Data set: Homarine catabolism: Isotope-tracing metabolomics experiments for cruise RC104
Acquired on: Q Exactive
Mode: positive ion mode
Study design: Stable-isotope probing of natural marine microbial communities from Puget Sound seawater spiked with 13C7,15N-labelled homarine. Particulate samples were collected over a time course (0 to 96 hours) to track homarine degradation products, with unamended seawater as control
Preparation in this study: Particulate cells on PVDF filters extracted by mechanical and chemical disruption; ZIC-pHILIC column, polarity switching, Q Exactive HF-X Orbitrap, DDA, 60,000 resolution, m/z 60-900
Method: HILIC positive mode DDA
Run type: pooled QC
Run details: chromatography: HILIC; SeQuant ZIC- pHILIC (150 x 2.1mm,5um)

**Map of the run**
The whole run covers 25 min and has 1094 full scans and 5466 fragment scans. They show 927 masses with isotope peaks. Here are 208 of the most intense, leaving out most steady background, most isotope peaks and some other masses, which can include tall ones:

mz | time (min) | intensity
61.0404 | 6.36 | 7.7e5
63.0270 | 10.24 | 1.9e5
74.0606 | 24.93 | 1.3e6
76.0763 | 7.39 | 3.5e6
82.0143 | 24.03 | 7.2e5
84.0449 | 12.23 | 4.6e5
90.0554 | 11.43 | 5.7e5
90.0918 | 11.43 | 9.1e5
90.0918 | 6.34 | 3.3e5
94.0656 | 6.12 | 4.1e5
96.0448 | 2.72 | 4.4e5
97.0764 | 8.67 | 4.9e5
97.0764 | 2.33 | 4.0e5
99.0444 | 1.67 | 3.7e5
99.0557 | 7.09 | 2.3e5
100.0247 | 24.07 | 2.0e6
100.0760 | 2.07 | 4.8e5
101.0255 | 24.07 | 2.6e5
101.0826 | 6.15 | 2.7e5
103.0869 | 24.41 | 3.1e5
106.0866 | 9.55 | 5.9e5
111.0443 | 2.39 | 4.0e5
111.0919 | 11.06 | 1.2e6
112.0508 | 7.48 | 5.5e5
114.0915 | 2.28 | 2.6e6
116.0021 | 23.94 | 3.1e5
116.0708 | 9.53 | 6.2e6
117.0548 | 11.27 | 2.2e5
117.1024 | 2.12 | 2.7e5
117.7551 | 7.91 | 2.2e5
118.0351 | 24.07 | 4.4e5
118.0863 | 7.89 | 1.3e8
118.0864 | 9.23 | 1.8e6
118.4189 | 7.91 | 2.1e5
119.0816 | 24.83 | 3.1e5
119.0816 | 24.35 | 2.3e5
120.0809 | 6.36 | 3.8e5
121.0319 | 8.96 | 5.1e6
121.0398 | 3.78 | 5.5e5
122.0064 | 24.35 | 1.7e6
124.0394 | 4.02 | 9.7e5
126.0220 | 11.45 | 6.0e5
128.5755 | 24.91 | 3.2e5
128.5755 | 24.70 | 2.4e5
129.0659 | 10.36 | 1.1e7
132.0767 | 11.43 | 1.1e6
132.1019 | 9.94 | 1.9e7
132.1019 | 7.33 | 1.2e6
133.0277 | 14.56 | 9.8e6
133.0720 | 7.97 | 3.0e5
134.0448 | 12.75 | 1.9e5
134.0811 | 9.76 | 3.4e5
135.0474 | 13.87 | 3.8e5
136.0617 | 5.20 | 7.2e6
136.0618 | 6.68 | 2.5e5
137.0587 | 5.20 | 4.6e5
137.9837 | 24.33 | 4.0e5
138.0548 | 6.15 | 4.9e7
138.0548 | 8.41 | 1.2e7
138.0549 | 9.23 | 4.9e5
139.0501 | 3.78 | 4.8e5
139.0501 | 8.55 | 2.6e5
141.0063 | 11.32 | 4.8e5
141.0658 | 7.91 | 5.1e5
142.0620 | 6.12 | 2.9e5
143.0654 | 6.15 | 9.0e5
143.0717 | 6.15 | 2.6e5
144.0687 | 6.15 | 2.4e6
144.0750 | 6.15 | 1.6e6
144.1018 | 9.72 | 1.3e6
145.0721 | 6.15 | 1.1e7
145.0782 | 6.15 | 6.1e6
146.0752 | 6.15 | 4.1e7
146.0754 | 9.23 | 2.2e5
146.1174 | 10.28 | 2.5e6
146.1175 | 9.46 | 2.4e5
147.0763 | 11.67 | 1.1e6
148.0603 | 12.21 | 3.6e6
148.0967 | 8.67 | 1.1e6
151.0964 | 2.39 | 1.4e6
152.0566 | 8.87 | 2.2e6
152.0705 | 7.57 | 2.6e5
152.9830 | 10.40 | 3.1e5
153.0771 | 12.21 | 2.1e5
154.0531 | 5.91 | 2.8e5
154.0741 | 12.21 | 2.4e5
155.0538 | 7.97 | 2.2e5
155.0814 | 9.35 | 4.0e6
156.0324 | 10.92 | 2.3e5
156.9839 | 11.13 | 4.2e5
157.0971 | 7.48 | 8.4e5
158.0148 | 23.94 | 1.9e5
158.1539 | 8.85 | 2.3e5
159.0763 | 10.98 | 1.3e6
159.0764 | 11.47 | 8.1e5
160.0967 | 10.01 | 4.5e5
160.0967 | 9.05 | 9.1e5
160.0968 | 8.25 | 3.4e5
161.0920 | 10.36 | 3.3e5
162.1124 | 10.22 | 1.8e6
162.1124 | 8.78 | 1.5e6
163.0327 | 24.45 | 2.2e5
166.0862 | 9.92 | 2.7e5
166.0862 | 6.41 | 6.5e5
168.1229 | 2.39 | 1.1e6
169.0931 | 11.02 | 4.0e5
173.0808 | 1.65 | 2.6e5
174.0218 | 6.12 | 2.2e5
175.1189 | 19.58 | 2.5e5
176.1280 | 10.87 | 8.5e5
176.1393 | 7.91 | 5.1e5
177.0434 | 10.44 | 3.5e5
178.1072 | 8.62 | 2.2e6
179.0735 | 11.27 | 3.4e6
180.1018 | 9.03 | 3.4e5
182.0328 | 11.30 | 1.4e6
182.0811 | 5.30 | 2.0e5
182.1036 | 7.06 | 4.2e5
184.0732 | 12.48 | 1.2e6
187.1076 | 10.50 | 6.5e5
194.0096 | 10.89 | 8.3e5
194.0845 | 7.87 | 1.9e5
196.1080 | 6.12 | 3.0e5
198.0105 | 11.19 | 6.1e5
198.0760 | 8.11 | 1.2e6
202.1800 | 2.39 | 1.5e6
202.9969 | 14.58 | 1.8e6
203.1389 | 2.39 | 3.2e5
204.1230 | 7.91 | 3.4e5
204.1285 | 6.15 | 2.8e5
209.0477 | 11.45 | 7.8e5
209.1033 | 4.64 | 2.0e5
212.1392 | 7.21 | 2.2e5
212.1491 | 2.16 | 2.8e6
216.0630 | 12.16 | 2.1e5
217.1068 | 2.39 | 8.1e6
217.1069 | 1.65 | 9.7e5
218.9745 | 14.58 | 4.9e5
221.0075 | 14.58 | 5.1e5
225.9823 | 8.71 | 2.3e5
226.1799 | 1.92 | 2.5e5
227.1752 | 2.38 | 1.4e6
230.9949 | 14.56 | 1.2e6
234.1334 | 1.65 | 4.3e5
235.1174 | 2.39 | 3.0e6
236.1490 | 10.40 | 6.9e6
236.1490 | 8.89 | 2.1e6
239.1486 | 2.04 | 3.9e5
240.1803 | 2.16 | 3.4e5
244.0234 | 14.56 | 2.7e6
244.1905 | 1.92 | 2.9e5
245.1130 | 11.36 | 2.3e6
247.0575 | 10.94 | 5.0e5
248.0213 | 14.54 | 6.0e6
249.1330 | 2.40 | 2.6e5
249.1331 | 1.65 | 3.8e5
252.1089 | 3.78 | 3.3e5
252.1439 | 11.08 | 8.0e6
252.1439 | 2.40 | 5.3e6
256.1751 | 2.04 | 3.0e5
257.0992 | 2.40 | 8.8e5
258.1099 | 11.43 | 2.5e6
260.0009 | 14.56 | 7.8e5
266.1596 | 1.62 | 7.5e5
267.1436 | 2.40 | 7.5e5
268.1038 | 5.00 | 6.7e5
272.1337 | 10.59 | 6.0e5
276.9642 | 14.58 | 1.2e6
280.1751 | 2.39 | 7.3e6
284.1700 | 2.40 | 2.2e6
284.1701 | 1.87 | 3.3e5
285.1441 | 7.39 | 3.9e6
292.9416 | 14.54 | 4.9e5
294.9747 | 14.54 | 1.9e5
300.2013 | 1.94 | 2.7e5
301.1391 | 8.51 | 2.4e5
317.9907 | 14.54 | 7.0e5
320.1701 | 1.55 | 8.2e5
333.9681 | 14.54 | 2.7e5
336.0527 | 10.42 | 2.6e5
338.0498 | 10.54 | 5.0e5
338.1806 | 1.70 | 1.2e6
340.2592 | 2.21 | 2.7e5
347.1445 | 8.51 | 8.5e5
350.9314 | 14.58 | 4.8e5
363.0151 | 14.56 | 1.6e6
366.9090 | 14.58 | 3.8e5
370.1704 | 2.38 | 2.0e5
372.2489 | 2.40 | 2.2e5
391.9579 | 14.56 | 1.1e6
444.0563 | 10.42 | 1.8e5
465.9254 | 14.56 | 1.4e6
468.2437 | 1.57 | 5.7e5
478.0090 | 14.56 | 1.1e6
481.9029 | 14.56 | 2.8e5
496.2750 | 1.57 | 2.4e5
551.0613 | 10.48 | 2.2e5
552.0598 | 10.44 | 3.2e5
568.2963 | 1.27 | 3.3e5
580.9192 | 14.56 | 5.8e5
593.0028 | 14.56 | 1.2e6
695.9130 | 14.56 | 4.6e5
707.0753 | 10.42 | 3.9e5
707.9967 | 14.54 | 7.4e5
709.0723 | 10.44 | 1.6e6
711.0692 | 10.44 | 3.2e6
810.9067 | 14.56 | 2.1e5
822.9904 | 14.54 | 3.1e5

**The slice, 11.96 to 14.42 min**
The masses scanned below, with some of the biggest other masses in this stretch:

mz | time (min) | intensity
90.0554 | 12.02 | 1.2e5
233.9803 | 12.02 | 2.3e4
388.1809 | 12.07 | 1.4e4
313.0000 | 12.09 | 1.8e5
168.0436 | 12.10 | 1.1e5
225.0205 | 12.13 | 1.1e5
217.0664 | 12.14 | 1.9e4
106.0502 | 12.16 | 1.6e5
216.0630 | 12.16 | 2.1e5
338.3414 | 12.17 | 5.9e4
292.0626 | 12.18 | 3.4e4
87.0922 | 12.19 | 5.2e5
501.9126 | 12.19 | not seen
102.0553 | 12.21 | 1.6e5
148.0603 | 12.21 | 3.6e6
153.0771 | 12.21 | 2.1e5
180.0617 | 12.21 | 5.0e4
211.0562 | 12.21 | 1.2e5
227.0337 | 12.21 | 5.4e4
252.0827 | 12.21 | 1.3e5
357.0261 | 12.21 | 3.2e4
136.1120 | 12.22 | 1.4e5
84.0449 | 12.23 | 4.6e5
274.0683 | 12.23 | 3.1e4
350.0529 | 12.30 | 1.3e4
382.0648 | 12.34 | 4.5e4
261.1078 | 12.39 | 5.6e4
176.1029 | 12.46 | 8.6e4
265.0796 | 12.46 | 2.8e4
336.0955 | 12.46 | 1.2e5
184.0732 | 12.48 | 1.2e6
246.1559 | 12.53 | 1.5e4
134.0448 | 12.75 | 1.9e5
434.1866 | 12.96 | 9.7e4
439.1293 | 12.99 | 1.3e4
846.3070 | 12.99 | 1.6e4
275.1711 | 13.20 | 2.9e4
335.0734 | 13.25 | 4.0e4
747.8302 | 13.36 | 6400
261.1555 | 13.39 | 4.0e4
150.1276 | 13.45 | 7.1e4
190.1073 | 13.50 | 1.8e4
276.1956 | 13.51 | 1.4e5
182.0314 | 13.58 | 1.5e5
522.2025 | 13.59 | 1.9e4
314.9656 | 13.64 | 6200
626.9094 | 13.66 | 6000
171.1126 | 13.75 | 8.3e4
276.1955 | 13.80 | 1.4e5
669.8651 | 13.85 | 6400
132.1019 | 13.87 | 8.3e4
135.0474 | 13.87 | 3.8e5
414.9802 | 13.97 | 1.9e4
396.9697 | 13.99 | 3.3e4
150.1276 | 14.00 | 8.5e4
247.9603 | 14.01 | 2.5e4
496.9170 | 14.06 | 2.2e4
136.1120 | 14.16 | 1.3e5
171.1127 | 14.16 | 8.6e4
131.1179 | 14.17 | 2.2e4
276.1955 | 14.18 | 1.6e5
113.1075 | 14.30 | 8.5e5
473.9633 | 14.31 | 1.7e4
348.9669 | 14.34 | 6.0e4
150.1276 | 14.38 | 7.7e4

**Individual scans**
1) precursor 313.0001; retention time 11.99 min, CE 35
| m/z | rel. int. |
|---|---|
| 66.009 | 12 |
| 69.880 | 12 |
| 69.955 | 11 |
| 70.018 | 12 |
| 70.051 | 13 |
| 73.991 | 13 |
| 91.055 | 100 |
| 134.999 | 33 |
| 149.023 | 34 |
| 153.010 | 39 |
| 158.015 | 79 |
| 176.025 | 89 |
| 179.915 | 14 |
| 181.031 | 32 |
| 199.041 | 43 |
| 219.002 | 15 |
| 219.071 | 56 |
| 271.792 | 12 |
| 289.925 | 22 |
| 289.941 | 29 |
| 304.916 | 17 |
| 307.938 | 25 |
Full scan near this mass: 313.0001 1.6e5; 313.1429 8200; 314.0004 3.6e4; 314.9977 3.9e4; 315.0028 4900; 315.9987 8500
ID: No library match. Formula: undetermined. Low-mass fragments fit 149.023 C8H5O3+, 91.055 C7H7+. Possible markers: 149.023 (phthalate), 91.055 (benzyl or tropylium).

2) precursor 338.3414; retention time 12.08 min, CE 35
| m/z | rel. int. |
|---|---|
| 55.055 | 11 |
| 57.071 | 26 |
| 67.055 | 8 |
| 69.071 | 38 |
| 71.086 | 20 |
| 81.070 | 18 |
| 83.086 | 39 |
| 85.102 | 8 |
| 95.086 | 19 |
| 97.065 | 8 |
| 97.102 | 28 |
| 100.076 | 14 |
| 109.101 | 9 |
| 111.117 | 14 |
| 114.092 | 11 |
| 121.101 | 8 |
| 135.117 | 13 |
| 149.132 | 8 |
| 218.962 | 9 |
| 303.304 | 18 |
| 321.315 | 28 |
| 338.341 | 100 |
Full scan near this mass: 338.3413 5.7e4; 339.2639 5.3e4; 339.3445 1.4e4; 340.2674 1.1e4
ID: C22H44NO+; most likely C22H43NO as [M+H]+. No structure assigned. Class: Fatty Acyls.
Peaks:
m/z 55.055 C4H7+
m/z 57.071 C4H9+
m/z 67.055 C5H7+
m/z 69.071 C5H9+
m/z 71.086 C5H11+
m/z 81.070 C6H9+
m/z 83.086 C6H11+
m/z 85.102 C6H13+
m/z 95.086 C7H11+
m/z 97.065 C6H9O+
m/z 97.102 C7H13+
m/z 100.076 C5H10NO+
m/z 109.101 C8H13+
m/z 111.117 C8H15+
m/z 114.092 C6H12NO+
m/z 121.101 C9H13+
m/z 135.117 C10H15+
m/z 149.132 C11H17+
m/z 338.341 C22H44NO+ (precursor)

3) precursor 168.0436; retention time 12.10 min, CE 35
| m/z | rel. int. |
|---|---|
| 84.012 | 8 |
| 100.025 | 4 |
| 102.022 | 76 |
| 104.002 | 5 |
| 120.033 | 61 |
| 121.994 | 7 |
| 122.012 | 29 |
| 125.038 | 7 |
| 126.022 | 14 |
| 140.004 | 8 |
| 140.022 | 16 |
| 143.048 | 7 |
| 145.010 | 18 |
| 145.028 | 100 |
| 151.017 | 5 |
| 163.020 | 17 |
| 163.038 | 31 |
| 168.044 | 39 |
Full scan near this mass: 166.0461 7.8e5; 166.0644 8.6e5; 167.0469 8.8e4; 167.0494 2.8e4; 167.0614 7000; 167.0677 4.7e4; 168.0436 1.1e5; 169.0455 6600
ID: Composition C3H10N3O3S+; not identified further. A better scan would help confirm this. Much of the strong signal is not assigned to this ion.

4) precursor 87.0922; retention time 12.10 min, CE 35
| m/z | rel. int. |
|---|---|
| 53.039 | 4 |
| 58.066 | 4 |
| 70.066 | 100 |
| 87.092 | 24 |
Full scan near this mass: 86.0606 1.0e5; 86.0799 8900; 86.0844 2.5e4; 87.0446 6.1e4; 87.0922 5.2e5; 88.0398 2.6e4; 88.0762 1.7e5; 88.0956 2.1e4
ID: C4H11N2+; most likely C4H10N2 as [M+H]+. No structure assigned.
Peaks:
m/z 70.066 C4H8N+
m/z 87.092 C4H11N2+ (precursor)

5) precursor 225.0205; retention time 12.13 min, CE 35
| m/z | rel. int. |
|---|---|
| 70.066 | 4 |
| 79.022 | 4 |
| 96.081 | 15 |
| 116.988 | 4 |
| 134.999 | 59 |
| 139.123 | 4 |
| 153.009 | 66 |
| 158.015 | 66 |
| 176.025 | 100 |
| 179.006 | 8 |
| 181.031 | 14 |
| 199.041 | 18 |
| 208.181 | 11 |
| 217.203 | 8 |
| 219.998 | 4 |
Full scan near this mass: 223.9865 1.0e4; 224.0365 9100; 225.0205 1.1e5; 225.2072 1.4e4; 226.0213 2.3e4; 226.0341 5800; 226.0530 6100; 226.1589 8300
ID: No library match. Formula: undetermined. Mass differences fit CO2 to 181.031.

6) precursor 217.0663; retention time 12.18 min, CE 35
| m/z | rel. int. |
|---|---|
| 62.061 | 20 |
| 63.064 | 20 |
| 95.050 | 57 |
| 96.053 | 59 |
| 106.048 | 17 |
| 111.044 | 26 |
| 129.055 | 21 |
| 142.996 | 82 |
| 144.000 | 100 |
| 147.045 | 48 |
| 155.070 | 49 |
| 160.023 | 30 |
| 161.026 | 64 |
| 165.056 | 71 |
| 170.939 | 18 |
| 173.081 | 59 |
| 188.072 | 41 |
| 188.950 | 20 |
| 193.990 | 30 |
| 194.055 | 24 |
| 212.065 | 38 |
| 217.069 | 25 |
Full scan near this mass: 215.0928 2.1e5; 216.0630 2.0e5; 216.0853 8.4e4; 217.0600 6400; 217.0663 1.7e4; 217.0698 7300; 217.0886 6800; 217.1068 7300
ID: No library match. Formula: undetermined. Low-mass fragments fit 111.044 C6H7O2+, 95.050 C6H7O+, 62.061 C2H8NO+. The spectrum may be mixed.

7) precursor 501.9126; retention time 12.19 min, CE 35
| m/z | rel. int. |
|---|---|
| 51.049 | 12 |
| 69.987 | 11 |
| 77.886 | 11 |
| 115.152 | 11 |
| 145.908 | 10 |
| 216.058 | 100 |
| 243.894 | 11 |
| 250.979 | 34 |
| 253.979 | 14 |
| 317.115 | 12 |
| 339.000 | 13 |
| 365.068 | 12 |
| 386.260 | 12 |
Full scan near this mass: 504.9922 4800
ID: Reads as inorganic or metal-containing ion. A better scan would help confirm this.

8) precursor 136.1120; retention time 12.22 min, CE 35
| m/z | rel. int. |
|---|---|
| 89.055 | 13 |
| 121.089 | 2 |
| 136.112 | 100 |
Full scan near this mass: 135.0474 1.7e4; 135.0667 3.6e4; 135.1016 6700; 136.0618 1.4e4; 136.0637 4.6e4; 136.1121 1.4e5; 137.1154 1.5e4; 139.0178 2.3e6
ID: Tentative composition C9H14N+.

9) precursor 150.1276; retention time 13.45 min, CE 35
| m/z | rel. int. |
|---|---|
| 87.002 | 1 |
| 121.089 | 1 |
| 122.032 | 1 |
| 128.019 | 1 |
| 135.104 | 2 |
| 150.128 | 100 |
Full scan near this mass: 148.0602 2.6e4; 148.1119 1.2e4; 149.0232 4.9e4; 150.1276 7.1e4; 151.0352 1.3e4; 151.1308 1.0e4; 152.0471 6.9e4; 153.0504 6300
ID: Composition C10H16N+; not identified further.
Peaks:
m/z 121.089 C8H11N+•
m/z 135.104 C9H13N+•
m/z 150.128 C10H16N+ (precursor)

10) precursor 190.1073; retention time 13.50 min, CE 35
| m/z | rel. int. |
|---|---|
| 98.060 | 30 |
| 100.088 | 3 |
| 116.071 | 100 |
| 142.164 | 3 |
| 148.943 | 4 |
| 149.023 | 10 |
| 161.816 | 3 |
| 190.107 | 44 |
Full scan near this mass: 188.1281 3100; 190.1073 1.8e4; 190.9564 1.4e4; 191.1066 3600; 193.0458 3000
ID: Composition C8H16NO4+; not identified further. Class: Carboxylic acids and derivatives.
Peaks:
m/z 98.060 C5H8NO+
m/z 116.071 C5H10NO2+
m/z 190.107 C8H16NO4+ (precursor)

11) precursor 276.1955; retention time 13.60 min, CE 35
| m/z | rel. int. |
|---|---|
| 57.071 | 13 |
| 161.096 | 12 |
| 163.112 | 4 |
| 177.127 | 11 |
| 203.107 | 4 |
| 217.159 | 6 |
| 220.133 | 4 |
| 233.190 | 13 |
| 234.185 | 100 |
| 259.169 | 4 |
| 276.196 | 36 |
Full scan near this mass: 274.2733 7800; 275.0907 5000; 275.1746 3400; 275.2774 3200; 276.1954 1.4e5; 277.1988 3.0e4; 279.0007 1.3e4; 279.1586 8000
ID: Composition C17H26NO2+; not identified further.
Peaks:
m/z 57.071 C4H9+
m/z 161.096 C11H13O+
m/z 177.127 C12H17O+
m/z 217.159 C15H21O+
m/z 220.133 C13H18NO2+
m/z 233.190 C16H25O+
m/z 234.185 C15H24NO+
m/z 259.169 C17H23O2+
m/z 276.196 C17H26NO2+ (precursor)
Chance of each structure for C17H25NO2 [M+H]+:
CC(C)(C)c1cc(C2CC(=O)N2)cc(C(C)(C)C)c1O (in silico), p=0.10
3-(3,5-ditert-butyl-2-hydroxyphenyl)prop-2-enamide, CC(C)(C)c1cc(C=CC(N)=O)c(O)c(C(C)(C)C)c1, p=0.03
not listed, p=0.87

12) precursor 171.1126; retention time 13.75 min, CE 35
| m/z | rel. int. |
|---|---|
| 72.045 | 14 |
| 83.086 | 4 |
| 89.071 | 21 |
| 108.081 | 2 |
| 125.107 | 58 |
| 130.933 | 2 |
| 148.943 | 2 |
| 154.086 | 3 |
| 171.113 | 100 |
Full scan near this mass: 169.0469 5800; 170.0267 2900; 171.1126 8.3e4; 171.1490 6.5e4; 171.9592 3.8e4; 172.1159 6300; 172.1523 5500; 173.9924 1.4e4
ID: C8H15N2O2+; most likely C8H14N2O2 as [M+H]+. No structure assigned. Class: Carboxylic acids and derivatives.
Peaks:
m/z 72.045 C3H6NO+
m/z 83.086 C6H11+
m/z 89.071 C3H9N2O+
m/z 125.107 C7H13N2+
m/z 154.086 C8H12NO2+
m/z 171.113 C8H15N2O2+ (precursor)

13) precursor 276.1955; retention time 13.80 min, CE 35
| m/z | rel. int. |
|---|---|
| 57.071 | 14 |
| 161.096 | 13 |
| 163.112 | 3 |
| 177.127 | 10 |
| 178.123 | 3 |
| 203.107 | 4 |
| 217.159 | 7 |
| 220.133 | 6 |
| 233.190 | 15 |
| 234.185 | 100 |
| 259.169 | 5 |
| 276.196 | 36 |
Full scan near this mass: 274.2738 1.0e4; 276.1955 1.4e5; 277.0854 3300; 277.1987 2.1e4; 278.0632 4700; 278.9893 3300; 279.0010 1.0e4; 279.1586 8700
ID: Composition C17H26NO2+; not identified further.
Peaks:
m/z 57.071 C4H9+
m/z 161.096 C11H13O+
m/z 177.127 C12H17O+
m/z 217.159 C15H21O+
m/z 220.133 C13H18NO2+
m/z 233.190 C16H25O+
m/z 234.185 C15H24NO+
m/z 259.169 C17H23O2+
m/z 276.196 C17H26NO2+ (precursor)
Chance of each structure for C17H25NO2 [M+H]+:
CC(C)(C)c1cc(C2CC(=O)N2)cc(C(C)(C)C)c1O (in silico), p=0.10
3-(3,5-ditert-butyl-2-hydroxyphenyl)prop-2-enamide, CC(C)(C)c1cc(C=CC(N)=O)c(O)c(C(C)(C)C)c1, p=0.03
not listed, p=0.87

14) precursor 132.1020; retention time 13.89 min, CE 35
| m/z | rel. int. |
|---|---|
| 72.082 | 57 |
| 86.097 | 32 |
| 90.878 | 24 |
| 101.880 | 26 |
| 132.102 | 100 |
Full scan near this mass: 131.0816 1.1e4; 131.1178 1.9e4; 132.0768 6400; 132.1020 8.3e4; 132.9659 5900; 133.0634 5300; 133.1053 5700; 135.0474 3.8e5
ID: Composition C6H14NO2+; not identified further. Class: Carboxylic acids and derivatives.
Peaks:
m/z 72.082 C4H10N+
m/z 86.097 C5H12N+
m/z 132.102 C6H14NO2+ (precursor)

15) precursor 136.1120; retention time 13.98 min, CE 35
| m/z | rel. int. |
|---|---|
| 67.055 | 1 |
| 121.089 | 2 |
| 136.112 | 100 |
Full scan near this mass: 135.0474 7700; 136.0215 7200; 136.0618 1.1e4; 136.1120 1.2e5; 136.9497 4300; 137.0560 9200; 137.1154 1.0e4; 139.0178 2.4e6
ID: Composition C9H14N+; not identified further.
Peaks:
m/z 67.055 C5H7+
m/z 121.089 C8H11N+•
m/z 136.112 C9H14N+ (precursor)

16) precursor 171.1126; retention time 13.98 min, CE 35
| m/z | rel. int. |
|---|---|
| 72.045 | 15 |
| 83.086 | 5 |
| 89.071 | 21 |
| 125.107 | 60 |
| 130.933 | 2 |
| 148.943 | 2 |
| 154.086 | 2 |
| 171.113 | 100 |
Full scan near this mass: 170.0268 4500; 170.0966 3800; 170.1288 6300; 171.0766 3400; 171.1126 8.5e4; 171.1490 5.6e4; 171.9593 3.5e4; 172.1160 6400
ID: C8H15N2O2+; most likely C8H14N2O2 as [M+H]+. No structure assigned. Class: Carboxylic acids and derivatives.
Peaks:
m/z 72.045 C3H6NO+
m/z 83.086 C6H11+
m/z 89.071 C3H9N2O+
m/z 125.107 C7H13N2+
m/z 154.086 C8H12NO2+
m/z 171.113 C8H15N2O2+ (precursor)

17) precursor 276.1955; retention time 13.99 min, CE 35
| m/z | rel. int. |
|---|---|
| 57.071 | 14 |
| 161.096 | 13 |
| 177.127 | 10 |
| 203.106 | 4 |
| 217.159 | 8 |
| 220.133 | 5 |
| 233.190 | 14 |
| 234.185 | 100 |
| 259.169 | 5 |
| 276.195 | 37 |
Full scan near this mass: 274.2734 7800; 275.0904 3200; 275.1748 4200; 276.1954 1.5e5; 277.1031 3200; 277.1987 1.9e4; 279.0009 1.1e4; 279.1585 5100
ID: Composition C17H26NO2+; not identified further.
Peaks:
m/z 57.071 C4H9+
m/z 161.096 C11H13O+
m/z 177.127 C12H17O+
m/z 203.106 C13H15O2+
m/z 217.159 C15H21O+
m/z 220.133 C13H18NO2+
m/z 233.190 C16H25O+
m/z 234.185 C15H24NO+
m/z 276.195 C17H26NO2+ (precursor)
Chance of each structure for C17H25NO2 [M+H]+:
CC(C)(C)c1cc(C2CC(=O)N2)cc(C(C)(C)C)c1O (in silico), p=0.10
3-(3,5-ditert-butyl-2-hydroxyphenyl)prop-2-enamide, CC(C)(C)c1cc(C=CC(N)=O)c(O)c(C(C)(C)C)c1, p=0.03
not listed, p=0.87

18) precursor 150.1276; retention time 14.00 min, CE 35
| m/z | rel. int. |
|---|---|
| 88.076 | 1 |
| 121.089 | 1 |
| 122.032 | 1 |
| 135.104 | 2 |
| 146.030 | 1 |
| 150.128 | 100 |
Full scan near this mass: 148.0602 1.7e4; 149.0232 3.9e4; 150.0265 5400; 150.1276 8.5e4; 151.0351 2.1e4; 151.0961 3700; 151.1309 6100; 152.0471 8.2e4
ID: Composition C10H16N+; not identified further.
Peaks:
m/z 121.089 C8H11N+•
m/z 135.104 C9H13N+•
m/z 150.128 C10H16N+ (precursor)

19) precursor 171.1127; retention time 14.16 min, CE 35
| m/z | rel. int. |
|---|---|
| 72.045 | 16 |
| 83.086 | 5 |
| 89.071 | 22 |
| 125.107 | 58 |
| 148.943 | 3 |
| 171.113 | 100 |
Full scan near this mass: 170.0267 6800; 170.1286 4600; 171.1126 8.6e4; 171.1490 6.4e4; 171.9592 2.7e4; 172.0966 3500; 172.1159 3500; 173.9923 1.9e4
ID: C8H15N2O2+; most likely C8H14N2O2 as [M+H]+. No structure assigned. Class: Carboxylic acids and derivatives.
Peaks:
m/z 72.045 C3H6NO+
m/z 83.086 C6H11+
m/z 89.071 C3H9N2O+
m/z 125.107 C7H13N2+
m/z 171.113 C8H15N2O2+ (precursor)

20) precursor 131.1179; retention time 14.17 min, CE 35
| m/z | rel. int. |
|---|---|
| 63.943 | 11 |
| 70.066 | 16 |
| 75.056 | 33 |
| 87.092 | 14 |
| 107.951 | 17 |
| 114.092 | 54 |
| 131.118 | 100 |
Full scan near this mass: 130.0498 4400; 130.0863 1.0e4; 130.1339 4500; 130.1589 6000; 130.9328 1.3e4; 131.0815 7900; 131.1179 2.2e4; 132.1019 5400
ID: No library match. Formula: undetermined. Mass differences fit NH3 to 114.092, C4H8 to 75.056. Low-mass fragments fit 114.092 C6H12NO+, 87.092 C4H11N2+, 75.056 C2H7N2O+, 70.066 C4H8N+. Possible markers: 70.066 (proline immonium).

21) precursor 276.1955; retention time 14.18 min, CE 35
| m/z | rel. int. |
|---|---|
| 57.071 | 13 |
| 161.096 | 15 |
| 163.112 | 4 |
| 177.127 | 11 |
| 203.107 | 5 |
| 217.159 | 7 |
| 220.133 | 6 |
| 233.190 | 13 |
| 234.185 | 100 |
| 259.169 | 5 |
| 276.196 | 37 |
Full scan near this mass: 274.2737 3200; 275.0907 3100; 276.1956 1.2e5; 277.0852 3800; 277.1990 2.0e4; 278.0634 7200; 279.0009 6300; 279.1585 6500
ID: Composition C17H26NO2+; not identified further.
Peaks:
m/z 57.071 C4H9+
m/z 161.096 C11H13O+
m/z 163.112 C11H15O+
m/z 177.127 C12H17O+
m/z 203.107 C13H15O2+
m/z 217.159 C15H21O+
m/z 220.133 C13H18NO2+
m/z 233.190 C16H25O+
m/z 234.185 C15H24NO+
m/z 259.169 C17H23O2+
m/z 276.196 C17H26NO2+ (precursor)
Chance of each structure for C17H25NO2 [M+H]+:
CC(C)(C)c1cc(C2CC(=O)N2)cc(C(C)(C)C)c1O (in silico), p=0.10
3-(3,5-ditert-butyl-2-hydroxyphenyl)prop-2-enamide, CC(C)(C)c1cc(C=CC(N)=O)c(O)c(C(C)(C)C)c1, p=0.03
not listed, p=0.87

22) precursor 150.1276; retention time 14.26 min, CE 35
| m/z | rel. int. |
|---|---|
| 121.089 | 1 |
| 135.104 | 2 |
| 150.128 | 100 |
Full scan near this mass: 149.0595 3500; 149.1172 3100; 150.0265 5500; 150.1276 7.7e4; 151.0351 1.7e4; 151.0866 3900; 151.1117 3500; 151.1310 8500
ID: Composition C10H16N+; not identified further.
Peaks:
m/z 121.089 C8H11N+•
m/z 135.104 C9H13N+•
m/z 150.128 C10H16N+ (precursor)

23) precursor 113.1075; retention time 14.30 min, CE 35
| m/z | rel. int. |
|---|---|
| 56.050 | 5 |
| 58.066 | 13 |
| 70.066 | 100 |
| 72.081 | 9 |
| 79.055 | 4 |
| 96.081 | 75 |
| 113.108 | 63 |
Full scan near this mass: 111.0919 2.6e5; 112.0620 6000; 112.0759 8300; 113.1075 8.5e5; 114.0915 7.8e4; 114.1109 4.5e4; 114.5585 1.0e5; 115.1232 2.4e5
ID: C6H13N2+; most likely C6H12N2 as [M+H]+. No structure assigned.
Peaks:
m/z 56.050 C3H6N+
m/z 58.066 C3H8N+
m/z 70.066 C4H8N+
m/z 72.081 C4H10N+
m/z 96.081 C6H10N+
m/z 113.108 C6H13N2+ (precursor)

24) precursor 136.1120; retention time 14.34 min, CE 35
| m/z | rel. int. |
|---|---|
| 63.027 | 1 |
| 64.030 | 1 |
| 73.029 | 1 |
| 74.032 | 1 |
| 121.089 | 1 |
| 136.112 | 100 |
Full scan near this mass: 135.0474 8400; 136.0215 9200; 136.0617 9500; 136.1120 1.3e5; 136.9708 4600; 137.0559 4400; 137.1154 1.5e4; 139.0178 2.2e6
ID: Composition C9H14N+; not identified further.

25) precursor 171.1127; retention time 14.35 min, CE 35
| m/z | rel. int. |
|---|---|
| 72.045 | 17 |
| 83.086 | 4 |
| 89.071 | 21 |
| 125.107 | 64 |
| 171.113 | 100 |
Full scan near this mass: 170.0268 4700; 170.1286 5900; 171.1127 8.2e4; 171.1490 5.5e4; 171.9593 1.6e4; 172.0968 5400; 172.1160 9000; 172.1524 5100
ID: C8H15N2O2+; most likely C8H14N2O2 as [M+H]+. No structure assigned. Class: Carboxylic acids and derivatives.
Peaks:
m/z 72.045 C3H6NO+
m/z 83.086 C6H11+
m/z 89.071 C3H9N2O+
m/z 125.107 C7H13N2+
m/z 171.113 C8H15N2O2+ (precursor)

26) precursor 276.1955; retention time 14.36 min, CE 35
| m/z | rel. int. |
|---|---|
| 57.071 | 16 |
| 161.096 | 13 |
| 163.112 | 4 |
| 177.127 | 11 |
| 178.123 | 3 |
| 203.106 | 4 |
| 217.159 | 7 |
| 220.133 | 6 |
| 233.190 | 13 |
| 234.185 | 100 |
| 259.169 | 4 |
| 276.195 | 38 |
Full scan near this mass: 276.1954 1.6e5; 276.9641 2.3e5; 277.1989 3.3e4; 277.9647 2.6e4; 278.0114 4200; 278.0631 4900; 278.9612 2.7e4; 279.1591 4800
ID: Composition C17H26NO2+; not identified further.
Peaks:
m/z 57.071 C4H9+
m/z 161.096 C11H13O+
m/z 177.127 C12H17O+
m/z 203.106 C13H15O2+
m/z 217.159 C15H21O+
m/z 220.133 C13H18NO2+
m/z 233.190 C16H25O+
m/z 234.185 C15H24NO+
m/z 276.195 C17H26NO2+ (precursor)
Chance of each structure for C17H25NO2 [M+H]+:
CC(C)(C)c1cc(C2CC(=O)N2)cc(C(C)(C)C)c1O (in silico), p=0.10
3-(3,5-ditert-butyl-2-hydroxyphenyl)prop-2-enamide, CC(C)(C)c1cc(C=CC(N)=O)c(O)c(C(C)(C)C)c1, p=0.03
not listed, p=0.87

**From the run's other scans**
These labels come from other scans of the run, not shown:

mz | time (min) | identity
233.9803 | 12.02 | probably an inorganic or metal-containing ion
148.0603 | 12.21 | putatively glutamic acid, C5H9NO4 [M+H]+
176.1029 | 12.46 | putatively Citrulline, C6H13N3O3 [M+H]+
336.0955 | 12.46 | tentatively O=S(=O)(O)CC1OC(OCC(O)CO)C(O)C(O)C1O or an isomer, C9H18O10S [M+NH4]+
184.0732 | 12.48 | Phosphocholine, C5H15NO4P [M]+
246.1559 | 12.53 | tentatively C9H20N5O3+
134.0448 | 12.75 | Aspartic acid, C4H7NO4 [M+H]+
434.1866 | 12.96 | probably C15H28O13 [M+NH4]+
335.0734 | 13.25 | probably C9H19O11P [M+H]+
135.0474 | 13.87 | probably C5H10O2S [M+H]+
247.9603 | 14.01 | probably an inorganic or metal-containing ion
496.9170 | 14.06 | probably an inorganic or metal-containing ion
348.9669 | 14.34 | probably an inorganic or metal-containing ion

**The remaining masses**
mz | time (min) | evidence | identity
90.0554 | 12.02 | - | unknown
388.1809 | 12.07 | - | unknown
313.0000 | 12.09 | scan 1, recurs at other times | unknown (perhaps background, or a peak's tail)
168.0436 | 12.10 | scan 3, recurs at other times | probably C3H10N3O3S+ (the spectrum may be mixed) (perhaps background, or a peak's tail)
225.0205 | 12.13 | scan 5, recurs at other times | unknown (perhaps background, or a peak's tail)
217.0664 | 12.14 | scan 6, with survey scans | probably an isotope peak of 216.0630
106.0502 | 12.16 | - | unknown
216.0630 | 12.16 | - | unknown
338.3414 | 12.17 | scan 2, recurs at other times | probably C22H43NO [M+H]+ (perhaps background, or a peak's tail)
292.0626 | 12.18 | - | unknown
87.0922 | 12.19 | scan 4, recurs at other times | probably C4H10N2 [M+H]+ (perhaps background, or a peak's tail)
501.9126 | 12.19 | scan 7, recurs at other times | probably an inorganic or metal-containing ion (not in the survey scan, so doubtful) (perhaps background, or a peak's tail)
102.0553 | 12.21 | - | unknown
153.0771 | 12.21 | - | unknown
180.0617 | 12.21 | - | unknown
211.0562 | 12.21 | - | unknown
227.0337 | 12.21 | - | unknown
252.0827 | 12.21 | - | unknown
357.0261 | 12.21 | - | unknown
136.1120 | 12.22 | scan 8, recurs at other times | tentatively C9H14N+ (perhaps background, or a peak's tail)
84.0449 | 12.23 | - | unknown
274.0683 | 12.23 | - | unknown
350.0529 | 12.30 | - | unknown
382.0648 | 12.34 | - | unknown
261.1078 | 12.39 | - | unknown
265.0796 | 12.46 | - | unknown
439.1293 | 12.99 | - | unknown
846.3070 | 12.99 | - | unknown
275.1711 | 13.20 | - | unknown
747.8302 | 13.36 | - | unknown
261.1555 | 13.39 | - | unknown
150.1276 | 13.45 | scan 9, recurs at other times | C10H16N+ (perhaps background, or a peak's tail)
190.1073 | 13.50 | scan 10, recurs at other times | C8H16NO4+ (perhaps background, or a peak's tail)
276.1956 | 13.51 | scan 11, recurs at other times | C17H26NO2+ (perhaps background, or a peak's tail)
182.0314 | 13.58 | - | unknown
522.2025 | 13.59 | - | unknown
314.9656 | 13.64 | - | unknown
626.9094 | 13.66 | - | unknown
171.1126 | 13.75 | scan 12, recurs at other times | probably C8H14N2O2 [M+H]+ (perhaps background, or a peak's tail)
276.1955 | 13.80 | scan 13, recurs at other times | C17H26NO2+ (perhaps background, or a peak's tail)
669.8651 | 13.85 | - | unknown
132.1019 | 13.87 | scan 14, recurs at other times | C6H14NO2+ (perhaps background, or a peak's tail)
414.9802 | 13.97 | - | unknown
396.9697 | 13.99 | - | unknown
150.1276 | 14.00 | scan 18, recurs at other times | C10H16N+ (perhaps background, or a peak's tail)
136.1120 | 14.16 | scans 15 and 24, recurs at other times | C9H14N+ (perhaps background, or a peak's tail)
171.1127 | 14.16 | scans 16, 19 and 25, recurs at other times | probably C8H14N2O2 [M+H]+ (perhaps background, or a peak's tail)
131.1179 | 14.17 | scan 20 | unknown
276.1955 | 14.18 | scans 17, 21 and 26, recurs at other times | C17H26NO2+ (perhaps background, or a peak's tail)
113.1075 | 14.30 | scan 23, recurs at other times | probably C6H12N2 [M+H]+ (perhaps background, or a peak's tail)
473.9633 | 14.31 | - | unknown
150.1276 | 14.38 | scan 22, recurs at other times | C10H16N+ (perhaps background, or a peak's tail)